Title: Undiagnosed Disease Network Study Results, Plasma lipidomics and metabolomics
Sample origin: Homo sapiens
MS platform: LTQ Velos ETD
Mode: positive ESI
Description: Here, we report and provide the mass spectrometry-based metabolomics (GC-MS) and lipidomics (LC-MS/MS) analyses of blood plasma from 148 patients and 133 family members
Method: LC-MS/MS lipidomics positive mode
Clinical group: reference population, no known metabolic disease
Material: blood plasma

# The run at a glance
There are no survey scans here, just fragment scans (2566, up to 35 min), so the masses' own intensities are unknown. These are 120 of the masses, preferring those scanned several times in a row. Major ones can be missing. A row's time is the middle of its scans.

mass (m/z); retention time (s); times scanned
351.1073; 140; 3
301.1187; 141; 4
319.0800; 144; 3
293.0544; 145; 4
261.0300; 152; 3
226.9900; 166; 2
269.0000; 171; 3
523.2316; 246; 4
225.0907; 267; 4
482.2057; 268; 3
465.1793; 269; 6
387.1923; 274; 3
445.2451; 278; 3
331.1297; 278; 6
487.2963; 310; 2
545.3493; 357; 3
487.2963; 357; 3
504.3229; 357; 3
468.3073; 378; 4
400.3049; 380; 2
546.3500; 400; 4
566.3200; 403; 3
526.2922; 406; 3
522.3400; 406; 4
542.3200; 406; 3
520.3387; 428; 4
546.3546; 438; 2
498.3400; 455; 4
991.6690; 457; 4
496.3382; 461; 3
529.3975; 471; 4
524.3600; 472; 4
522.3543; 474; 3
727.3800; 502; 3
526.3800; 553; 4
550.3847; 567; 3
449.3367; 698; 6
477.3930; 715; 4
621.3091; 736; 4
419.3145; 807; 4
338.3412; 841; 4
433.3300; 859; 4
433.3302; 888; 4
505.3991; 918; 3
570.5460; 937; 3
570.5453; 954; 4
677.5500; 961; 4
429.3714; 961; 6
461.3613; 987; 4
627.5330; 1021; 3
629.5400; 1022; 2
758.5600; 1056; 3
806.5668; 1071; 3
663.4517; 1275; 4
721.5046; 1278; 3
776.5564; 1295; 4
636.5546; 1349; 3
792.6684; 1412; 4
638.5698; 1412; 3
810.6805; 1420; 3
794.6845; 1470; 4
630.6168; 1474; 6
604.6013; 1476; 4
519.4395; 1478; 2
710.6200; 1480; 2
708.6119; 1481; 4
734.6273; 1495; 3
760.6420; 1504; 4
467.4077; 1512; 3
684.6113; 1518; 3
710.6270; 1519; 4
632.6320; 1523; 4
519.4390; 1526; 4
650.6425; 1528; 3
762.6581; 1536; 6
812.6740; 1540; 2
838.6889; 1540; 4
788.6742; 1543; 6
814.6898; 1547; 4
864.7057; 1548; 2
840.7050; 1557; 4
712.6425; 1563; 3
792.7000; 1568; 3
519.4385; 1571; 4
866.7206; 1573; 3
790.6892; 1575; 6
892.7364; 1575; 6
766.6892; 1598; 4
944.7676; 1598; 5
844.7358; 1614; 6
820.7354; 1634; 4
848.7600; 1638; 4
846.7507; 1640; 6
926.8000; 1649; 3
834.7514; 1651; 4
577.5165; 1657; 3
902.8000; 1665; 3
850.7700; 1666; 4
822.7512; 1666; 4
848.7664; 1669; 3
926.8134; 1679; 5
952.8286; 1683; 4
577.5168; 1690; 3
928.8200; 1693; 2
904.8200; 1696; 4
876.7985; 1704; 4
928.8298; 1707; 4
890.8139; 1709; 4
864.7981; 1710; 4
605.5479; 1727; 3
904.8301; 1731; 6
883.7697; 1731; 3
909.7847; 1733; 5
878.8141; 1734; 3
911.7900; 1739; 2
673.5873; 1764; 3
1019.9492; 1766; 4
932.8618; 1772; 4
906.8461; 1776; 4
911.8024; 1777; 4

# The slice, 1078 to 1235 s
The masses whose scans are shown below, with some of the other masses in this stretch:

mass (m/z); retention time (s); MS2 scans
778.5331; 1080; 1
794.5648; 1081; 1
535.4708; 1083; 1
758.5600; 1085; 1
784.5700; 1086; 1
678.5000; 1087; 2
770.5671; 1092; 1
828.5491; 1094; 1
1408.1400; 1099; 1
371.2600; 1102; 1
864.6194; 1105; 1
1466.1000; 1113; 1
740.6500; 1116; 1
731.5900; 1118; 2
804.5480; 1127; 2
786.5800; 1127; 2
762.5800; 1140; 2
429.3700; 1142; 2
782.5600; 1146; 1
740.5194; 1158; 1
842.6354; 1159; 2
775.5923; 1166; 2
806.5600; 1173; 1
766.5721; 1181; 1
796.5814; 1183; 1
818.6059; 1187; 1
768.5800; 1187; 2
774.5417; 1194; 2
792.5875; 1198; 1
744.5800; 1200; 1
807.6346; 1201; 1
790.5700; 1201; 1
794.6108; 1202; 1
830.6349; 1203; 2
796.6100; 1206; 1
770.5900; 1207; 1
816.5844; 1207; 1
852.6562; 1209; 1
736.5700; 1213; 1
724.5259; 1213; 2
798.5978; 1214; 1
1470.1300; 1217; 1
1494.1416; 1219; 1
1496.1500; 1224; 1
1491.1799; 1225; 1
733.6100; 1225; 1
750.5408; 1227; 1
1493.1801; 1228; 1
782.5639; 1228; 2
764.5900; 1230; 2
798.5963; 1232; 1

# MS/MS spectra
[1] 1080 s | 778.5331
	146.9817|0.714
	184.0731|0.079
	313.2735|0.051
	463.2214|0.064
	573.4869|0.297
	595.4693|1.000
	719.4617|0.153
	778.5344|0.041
Ion formula probably C42H78NNaO8P+. Estimated probability 0.51.
Peak formulas, by exact mass:
  778.5344: C42H78NNaO8P+ (precursor)
  719.4617: C39H69NaO8P+ loss of C3H9N
  573.4869: C37H65O4+
  463.2214: C23H37NaO6P+
  313.2735: C19H37O3+
  146.9817: C2H5NaO4P+

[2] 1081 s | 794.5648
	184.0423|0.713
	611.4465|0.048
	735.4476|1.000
Ion formula probably C45H81NO8P+. A better scan would help confirm this. Some main peaks are unassigned, so the spectrum may be mixed.

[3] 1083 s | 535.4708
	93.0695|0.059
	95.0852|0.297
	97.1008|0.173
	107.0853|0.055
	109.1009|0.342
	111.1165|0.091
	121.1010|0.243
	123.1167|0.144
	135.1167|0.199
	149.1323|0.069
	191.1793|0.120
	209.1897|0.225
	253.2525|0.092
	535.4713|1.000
Ion formula C34H63O4+; adduct and structure open. Estimated probability 0.95. Likely class: Glycerolipids.
Peak formulas, by exact mass:
  535.4713: C34H63O4+ (precursor)
  253.2525: C17H33O+
  209.1897: C14H25O+
  191.1793: C14H23+
  149.1323: C11H17+
  135.1167: C10H15+
  123.1167: C9H15+
  121.1010: C9H13+
  111.1165: C8H15+
  109.1009: C8H13+
  107.0853: C8H11+
  97.1008: C7H13+
  95.0852: C7H11+
  93.0695: C7H9+

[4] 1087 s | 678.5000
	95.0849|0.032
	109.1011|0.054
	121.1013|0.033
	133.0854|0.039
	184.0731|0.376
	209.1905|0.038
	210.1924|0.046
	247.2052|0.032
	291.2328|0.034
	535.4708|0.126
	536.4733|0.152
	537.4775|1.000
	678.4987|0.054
Reads as inorganic or metal-containing ion. A better scan would help confirm this. Estimated probability 0.77.

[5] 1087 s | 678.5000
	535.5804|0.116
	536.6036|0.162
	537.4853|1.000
Reads as inorganic or metal-containing ion. A better scan would help confirm this. Estimated probability 0.71.

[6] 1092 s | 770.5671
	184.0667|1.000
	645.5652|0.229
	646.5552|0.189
Ion formula probably C43H81NO8P+. A better scan would help confirm this. Some main peaks are unassigned, so the spectrum may be mixed.

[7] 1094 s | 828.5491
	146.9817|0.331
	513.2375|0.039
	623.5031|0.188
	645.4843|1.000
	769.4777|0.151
C46H80NNaO8P+; most likely C46H80NO8P as [M+Na]+. No structure assigned. Estimated probability 0.98.
Peak formulas, by exact mass:
  769.4777: C43H71NaO8P+ loss of C3H9N
  623.5031: C41H67O4+
  146.9817: C2H5NaO4P+

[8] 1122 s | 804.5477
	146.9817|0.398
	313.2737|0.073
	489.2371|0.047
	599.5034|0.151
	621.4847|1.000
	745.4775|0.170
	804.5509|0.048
C44H80NNaO8P+; most likely C44H80NO8P as [M+Na]+. No structure assigned. Estimated probability 0.95. Likely class: Glycerophospholipids.
Peak formulas, by exact mass:
  804.5509: C44H80NNaO8P+ (precursor)
  745.4775: C41H71NaO8P+ loss of C3H9N
  599.5034: C39H67O4+
  489.2371: C25H39NaO6P+
  313.2737: C19H37O3+
  146.9817: C2H5NaO4P+

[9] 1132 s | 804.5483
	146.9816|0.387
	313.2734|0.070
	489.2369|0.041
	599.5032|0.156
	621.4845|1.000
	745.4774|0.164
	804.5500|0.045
C44H80NNaO8P+; most likely C44H80NO8P as [M+Na]+. No structure assigned. Estimated probability 0.95.
Peak formulas, by exact mass:
  804.5500: C44H80NNaO8P+ (precursor)
  745.4774: C41H71NaO8P+ loss of C3H9N
  599.5032: C39H67O4+
  489.2369: C25H39NaO6P+
  313.2734: C19H37O3+
  146.9816: C2H5NaO4P+

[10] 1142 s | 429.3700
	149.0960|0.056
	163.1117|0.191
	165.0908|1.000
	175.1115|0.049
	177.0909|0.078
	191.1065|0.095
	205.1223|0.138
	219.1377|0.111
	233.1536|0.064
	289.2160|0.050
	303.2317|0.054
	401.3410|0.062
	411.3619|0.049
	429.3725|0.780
Ion formula C29H49O2+; adduct and structure open. Estimated probability 0.98.
Chance of each structure for C29H48O2 [M+H]+:
  Cc1c(C)c2c(c(C)c1O)CCC(C)(C=CCC(C)CCCC(C)CCCC(C)C)O2 (26%)
  something else (74%)
Peak formulas, by exact mass:
  429.3725: C29H49O2+ (precursor)
  411.3619: C29H47O+ loss of H2O
  401.3410: C27H45O2+ loss of C2H4
  303.2317: C20H31O2+
  289.2160: C19H29O2+
  233.1536: C15H21O2+
  219.1377: C14H19O2+
  205.1223: C13H17O2+
  191.1065: C12H15O2+
  177.0909: C11H13O2+
  175.1115: C12H15O+
  165.0908: C10H13O2+
  163.1117: C11H15O+
  149.0960: C10H13O+

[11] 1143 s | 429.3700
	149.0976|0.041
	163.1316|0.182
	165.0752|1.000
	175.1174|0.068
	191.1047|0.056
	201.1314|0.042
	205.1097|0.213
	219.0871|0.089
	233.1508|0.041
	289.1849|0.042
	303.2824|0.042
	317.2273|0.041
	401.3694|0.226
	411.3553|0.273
Ion formula probably C29H49O2+. A better scan would help confirm this. Some main peaks are unassigned, so the spectrum may be mixed.

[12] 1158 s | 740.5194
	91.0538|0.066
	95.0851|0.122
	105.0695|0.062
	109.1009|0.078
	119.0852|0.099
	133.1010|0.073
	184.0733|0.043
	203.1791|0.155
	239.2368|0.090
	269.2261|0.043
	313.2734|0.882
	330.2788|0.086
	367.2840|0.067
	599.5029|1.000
phosphatidylethanolamine; PE 36:4; C41H74NO8P; [M+H]+.
Peak formulas, by exact mass:
  599.5029: C39H67O4+
  367.2840: C22H39O4+
  330.2788: C22H36NO+
  313.2734: C19H37O3+
  269.2261: C20H29+
  239.2368: C16H31O+
  203.1791: C15H23+
  133.1010: C10H13+
  119.0852: C9H11+
  109.1009: C8H13+
  105.0695: C8H9+
  95.0851: C7H11+
  91.0538: C7H7+

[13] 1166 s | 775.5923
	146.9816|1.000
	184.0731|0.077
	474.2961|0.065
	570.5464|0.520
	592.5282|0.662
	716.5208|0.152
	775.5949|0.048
Ion formula probably C42H84N2O8P+. A better scan would help confirm this. Estimated probability 0.74.
Peak formulas, by exact mass:
  775.5949: C42H84N2O8P+ (precursor)
  716.5208: C39H75NO8P+ loss of C3H9N
  592.5282: C37H70NO4+
  570.5464: C35H72NO4+
  474.2961: C24H45NO6P+
  184.0731: C5H15NO4P+

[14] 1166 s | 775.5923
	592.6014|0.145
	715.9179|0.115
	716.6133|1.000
Ion formula probably C42H84N2O8P+.

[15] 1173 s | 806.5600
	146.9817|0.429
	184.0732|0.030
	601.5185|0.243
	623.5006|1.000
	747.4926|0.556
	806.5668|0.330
Likely the lipid PC 36:3 (C44H82NO8P, [M+Na]+). Estimated probability 0.84.
Peak formulas, by exact mass:
  806.5668: C44H82NNaO8P+ (precursor)
  747.4926: C41H73NaO8P+ loss of C3H9N
  601.5185: C39H69O4+
  146.9817: C2H5NaO4P+

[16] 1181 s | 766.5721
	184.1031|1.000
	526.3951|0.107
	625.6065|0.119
Ion formula probably C44H81NO7P+. A better scan would help confirm this. Some main peaks are unassigned, so the spectrum may be mixed.

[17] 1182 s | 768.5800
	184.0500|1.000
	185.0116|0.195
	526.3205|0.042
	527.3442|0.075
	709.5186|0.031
Ion formula probably C44H81NO7P+. What was isolated is the M+2 isotope of that ion. Estimated probability 0.55.

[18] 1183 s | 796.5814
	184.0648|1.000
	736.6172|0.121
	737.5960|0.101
Ion formula probably C45H83NO8P+. Estimated probability 0.85.

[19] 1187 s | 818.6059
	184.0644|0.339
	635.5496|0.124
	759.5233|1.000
Ion formula probably C48H85NO7P+. A better scan would help confirm this.

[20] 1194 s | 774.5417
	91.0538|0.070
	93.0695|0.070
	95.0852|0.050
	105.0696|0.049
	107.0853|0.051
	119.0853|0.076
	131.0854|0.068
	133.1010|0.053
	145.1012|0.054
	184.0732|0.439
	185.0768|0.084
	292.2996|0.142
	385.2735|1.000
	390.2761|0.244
Ion formula C45H77NO7P+; adduct and structure open. Estimated probability 0.99.
Peak formulas, by exact mass:
  390.2761: C20H41NO4P+
  385.2735: C25H37O3+
  292.2996: C20H38N+
  184.0732: C5H15NO4P+
  145.1012: C11H13+
  133.1010: C10H13+
  131.0854: C10H11+
  119.0853: C9H11+
  107.0853: C8H11+
  105.0696: C8H9+
  95.0852: C7H11+
  93.0695: C7H9+
  91.0538: C7H7+

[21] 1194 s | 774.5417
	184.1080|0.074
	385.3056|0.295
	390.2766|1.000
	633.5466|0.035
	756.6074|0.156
Ion formula C45H77NO7P+; adduct and structure open. A better scan would help confirm this. Estimated probability 0.98.
Peak formulas, by exact mass:
  390.2766: C20H41NO4P+

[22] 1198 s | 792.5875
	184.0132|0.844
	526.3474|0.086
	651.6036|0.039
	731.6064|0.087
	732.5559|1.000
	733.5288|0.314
Ion formula probably C46H83NO7P+. A better scan would help confirm this. Some main peaks are unassigned, so the spectrum may be mixed.

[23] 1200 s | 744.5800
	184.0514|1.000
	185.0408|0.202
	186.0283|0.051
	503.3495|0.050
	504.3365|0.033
A weak lead: PC O-34:3, C42H80NO7P, [M+H]+. What was isolated is the M+2 isotope of that ion. Estimated probability 0.56.

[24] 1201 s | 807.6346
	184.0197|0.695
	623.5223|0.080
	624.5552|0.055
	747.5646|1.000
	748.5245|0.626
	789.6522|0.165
Ion formula probably C47H88N2O6P+. A better scan would help confirm this.

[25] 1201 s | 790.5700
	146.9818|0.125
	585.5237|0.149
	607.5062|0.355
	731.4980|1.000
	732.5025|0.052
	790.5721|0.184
C44H82NNaO7P+; most likely C44H82NO7P as [M+Na]+. No structure assigned. Estimated probability 0.74.
Peak formulas, by exact mass:
  790.5721: C44H82NNaO7P+ (precursor)
  731.4980: C41H73NaO7P+ loss of C3H9N
  585.5237: C39H69O3+
  146.9818: C2H5NaO4P+

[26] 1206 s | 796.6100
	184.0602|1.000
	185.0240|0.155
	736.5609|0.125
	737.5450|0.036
A weak lead: PC O-38:5, C46H84NO7P, [M+H]+. What was isolated is the M+2 isotope of that ion. Estimated probability 0.55.

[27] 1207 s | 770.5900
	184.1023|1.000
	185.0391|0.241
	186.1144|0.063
Ion formula probably C47H80NO7+. A better scan would help confirm this. Some main peaks are unassigned, so the spectrum may be mixed.

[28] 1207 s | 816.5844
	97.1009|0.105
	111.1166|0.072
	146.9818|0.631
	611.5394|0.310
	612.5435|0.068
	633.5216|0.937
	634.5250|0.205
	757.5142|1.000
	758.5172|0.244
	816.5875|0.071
C46H84NNaO7P+; most likely C46H84NO7P as [M+Na]+. No structure assigned. Estimated probability 0.94. Likely class: Glycerophospholipids.
Peak formulas, by exact mass:
  816.5875: C46H84NNaO7P+ (precursor)
  757.5142: C43H75NaO7P+ loss of C3H9N
  611.5394: C41H71O3+
  146.9818: C2H5NaO4P+
  111.1166: C8H15+
  97.1009: C7H13+

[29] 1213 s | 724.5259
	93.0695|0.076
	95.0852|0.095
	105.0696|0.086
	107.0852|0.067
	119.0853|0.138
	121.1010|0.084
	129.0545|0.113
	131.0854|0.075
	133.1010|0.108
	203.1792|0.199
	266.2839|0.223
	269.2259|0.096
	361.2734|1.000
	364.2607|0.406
Ion formula C41H75NO7P+; adduct and structure open. Estimated probability 1.00.
Peak formulas, by exact mass:
  364.2607: C18H39NO4P+
  361.2734: C23H37O3+
  269.2259: C20H29+
  266.2839: C18H36N+
  203.1792: C15H23+
  133.1010: C10H13+
  131.0854: C10H11+
  129.0545: C6H9O3+
  121.1010: C9H13+
  119.0853: C9H11+
  107.0852: C8H11+
  105.0696: C8H9+
  95.0852: C7H11+
  93.0695: C7H9+

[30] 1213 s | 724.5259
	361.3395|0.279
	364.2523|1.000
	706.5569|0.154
Ion formula C41H75NO7P+; adduct and structure open. A better scan would help confirm this. Estimated probability 0.98.

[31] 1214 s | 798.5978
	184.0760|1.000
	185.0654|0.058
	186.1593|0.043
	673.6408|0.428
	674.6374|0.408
Ion formula probably C45H85NO8P+.
Peak formulas, by exact mass:
  184.0760: C12H10NO+

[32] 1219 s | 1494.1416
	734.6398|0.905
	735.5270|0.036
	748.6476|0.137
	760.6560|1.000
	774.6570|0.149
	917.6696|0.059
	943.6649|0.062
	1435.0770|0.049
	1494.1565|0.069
Ion formula probably C80H164N2NaO16P2+. This ion alone may not settle the call. Some main peaks are unassigned, so the spectrum may be mixed.

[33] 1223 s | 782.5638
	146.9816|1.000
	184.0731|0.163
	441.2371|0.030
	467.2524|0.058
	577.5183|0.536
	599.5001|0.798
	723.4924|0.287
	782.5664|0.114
[M+Na]+ of PC 34:1, C42H82NO8P. Estimated probability 0.97.
Peak formulas, by exact mass:
  782.5664: C42H82NNaO8P+ (precursor)
  723.4924: C39H73NaO8P+ loss of C3H9N
  577.5183: C37H69O4+
  467.2524: C23H41NaO6P+
  146.9816: C2H5NaO4P+

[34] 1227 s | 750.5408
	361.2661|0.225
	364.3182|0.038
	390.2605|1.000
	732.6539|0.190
Ion formula C43H77NO7P+; adduct and structure open. A better scan would help confirm this.

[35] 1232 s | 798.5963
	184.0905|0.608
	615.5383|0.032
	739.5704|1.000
Ion formula probably C45H85NO8P+. A better scan would help confirm this.

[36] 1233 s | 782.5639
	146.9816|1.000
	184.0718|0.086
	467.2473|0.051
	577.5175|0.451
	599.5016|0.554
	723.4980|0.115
[M+Na]+ of PC 34:1, C42H82NO8P. Estimated probability 0.96.
Peak formulas, by exact mass:
  146.9816: C2H5NaO4P+

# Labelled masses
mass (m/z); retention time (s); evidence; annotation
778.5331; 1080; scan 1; tentatively C42H78NNaO8P+
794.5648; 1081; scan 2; tentatively C45H81NO8P+ (the spectrum may be mixed)
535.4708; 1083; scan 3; C34H63O4+
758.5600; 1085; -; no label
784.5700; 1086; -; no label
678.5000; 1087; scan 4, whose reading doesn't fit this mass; no label
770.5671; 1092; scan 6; tentatively C43H81NO8P+ (the spectrum may be mixed)
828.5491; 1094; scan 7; probably C46H80NO8P [M+Na]+
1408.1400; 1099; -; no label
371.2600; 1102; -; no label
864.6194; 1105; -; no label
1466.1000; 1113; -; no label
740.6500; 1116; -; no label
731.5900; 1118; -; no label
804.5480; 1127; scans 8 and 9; probably C44H80NO8P [M+Na]+
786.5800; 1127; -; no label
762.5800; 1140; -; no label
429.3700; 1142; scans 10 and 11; C29H49O2+
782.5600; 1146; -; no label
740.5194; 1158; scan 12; PE 36:4, C41H74NO8P [M+H]+
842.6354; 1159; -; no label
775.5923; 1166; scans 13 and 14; tentatively C42H84N2O8P+
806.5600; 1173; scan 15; likely PC 36:3, C44H82NO8P [M+Na]+
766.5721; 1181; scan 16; tentatively C44H81NO7P+ (the spectrum may be mixed)
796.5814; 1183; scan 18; tentatively C45H83NO8P+
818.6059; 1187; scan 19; tentatively C48H85NO7P+
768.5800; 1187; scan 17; perhaps an isotope peak of C44H81NO7P+
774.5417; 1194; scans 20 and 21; C45H77NO7P+
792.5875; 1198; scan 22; tentatively C46H83NO7P+ (the spectrum may be mixed)
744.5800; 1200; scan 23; perhaps an isotope peak of C42H81NO7P+
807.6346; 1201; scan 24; tentatively C47H88N2O6P+
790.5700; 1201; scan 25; probably C44H82NO7P [M+Na]+
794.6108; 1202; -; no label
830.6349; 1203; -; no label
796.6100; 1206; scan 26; perhaps an isotope peak of C46H85NO7P+
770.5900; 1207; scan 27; tentatively C47H80NO7+ (the spectrum may be mixed)
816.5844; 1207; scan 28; probably C46H84NO7P [M+Na]+
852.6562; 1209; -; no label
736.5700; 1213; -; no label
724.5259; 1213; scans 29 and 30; C41H75NO7P+
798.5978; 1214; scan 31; tentatively C45H85NO8P+
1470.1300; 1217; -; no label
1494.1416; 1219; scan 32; tentatively C80H164N2NaO16P2+ (the spectrum may be mixed)
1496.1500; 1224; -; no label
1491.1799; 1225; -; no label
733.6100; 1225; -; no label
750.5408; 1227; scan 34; probably C43H77NO7P+
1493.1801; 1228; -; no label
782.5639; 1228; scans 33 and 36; PC 34:1, C42H82NO8P [M+Na]+
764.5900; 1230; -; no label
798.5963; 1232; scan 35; tentatively C45H85NO8P+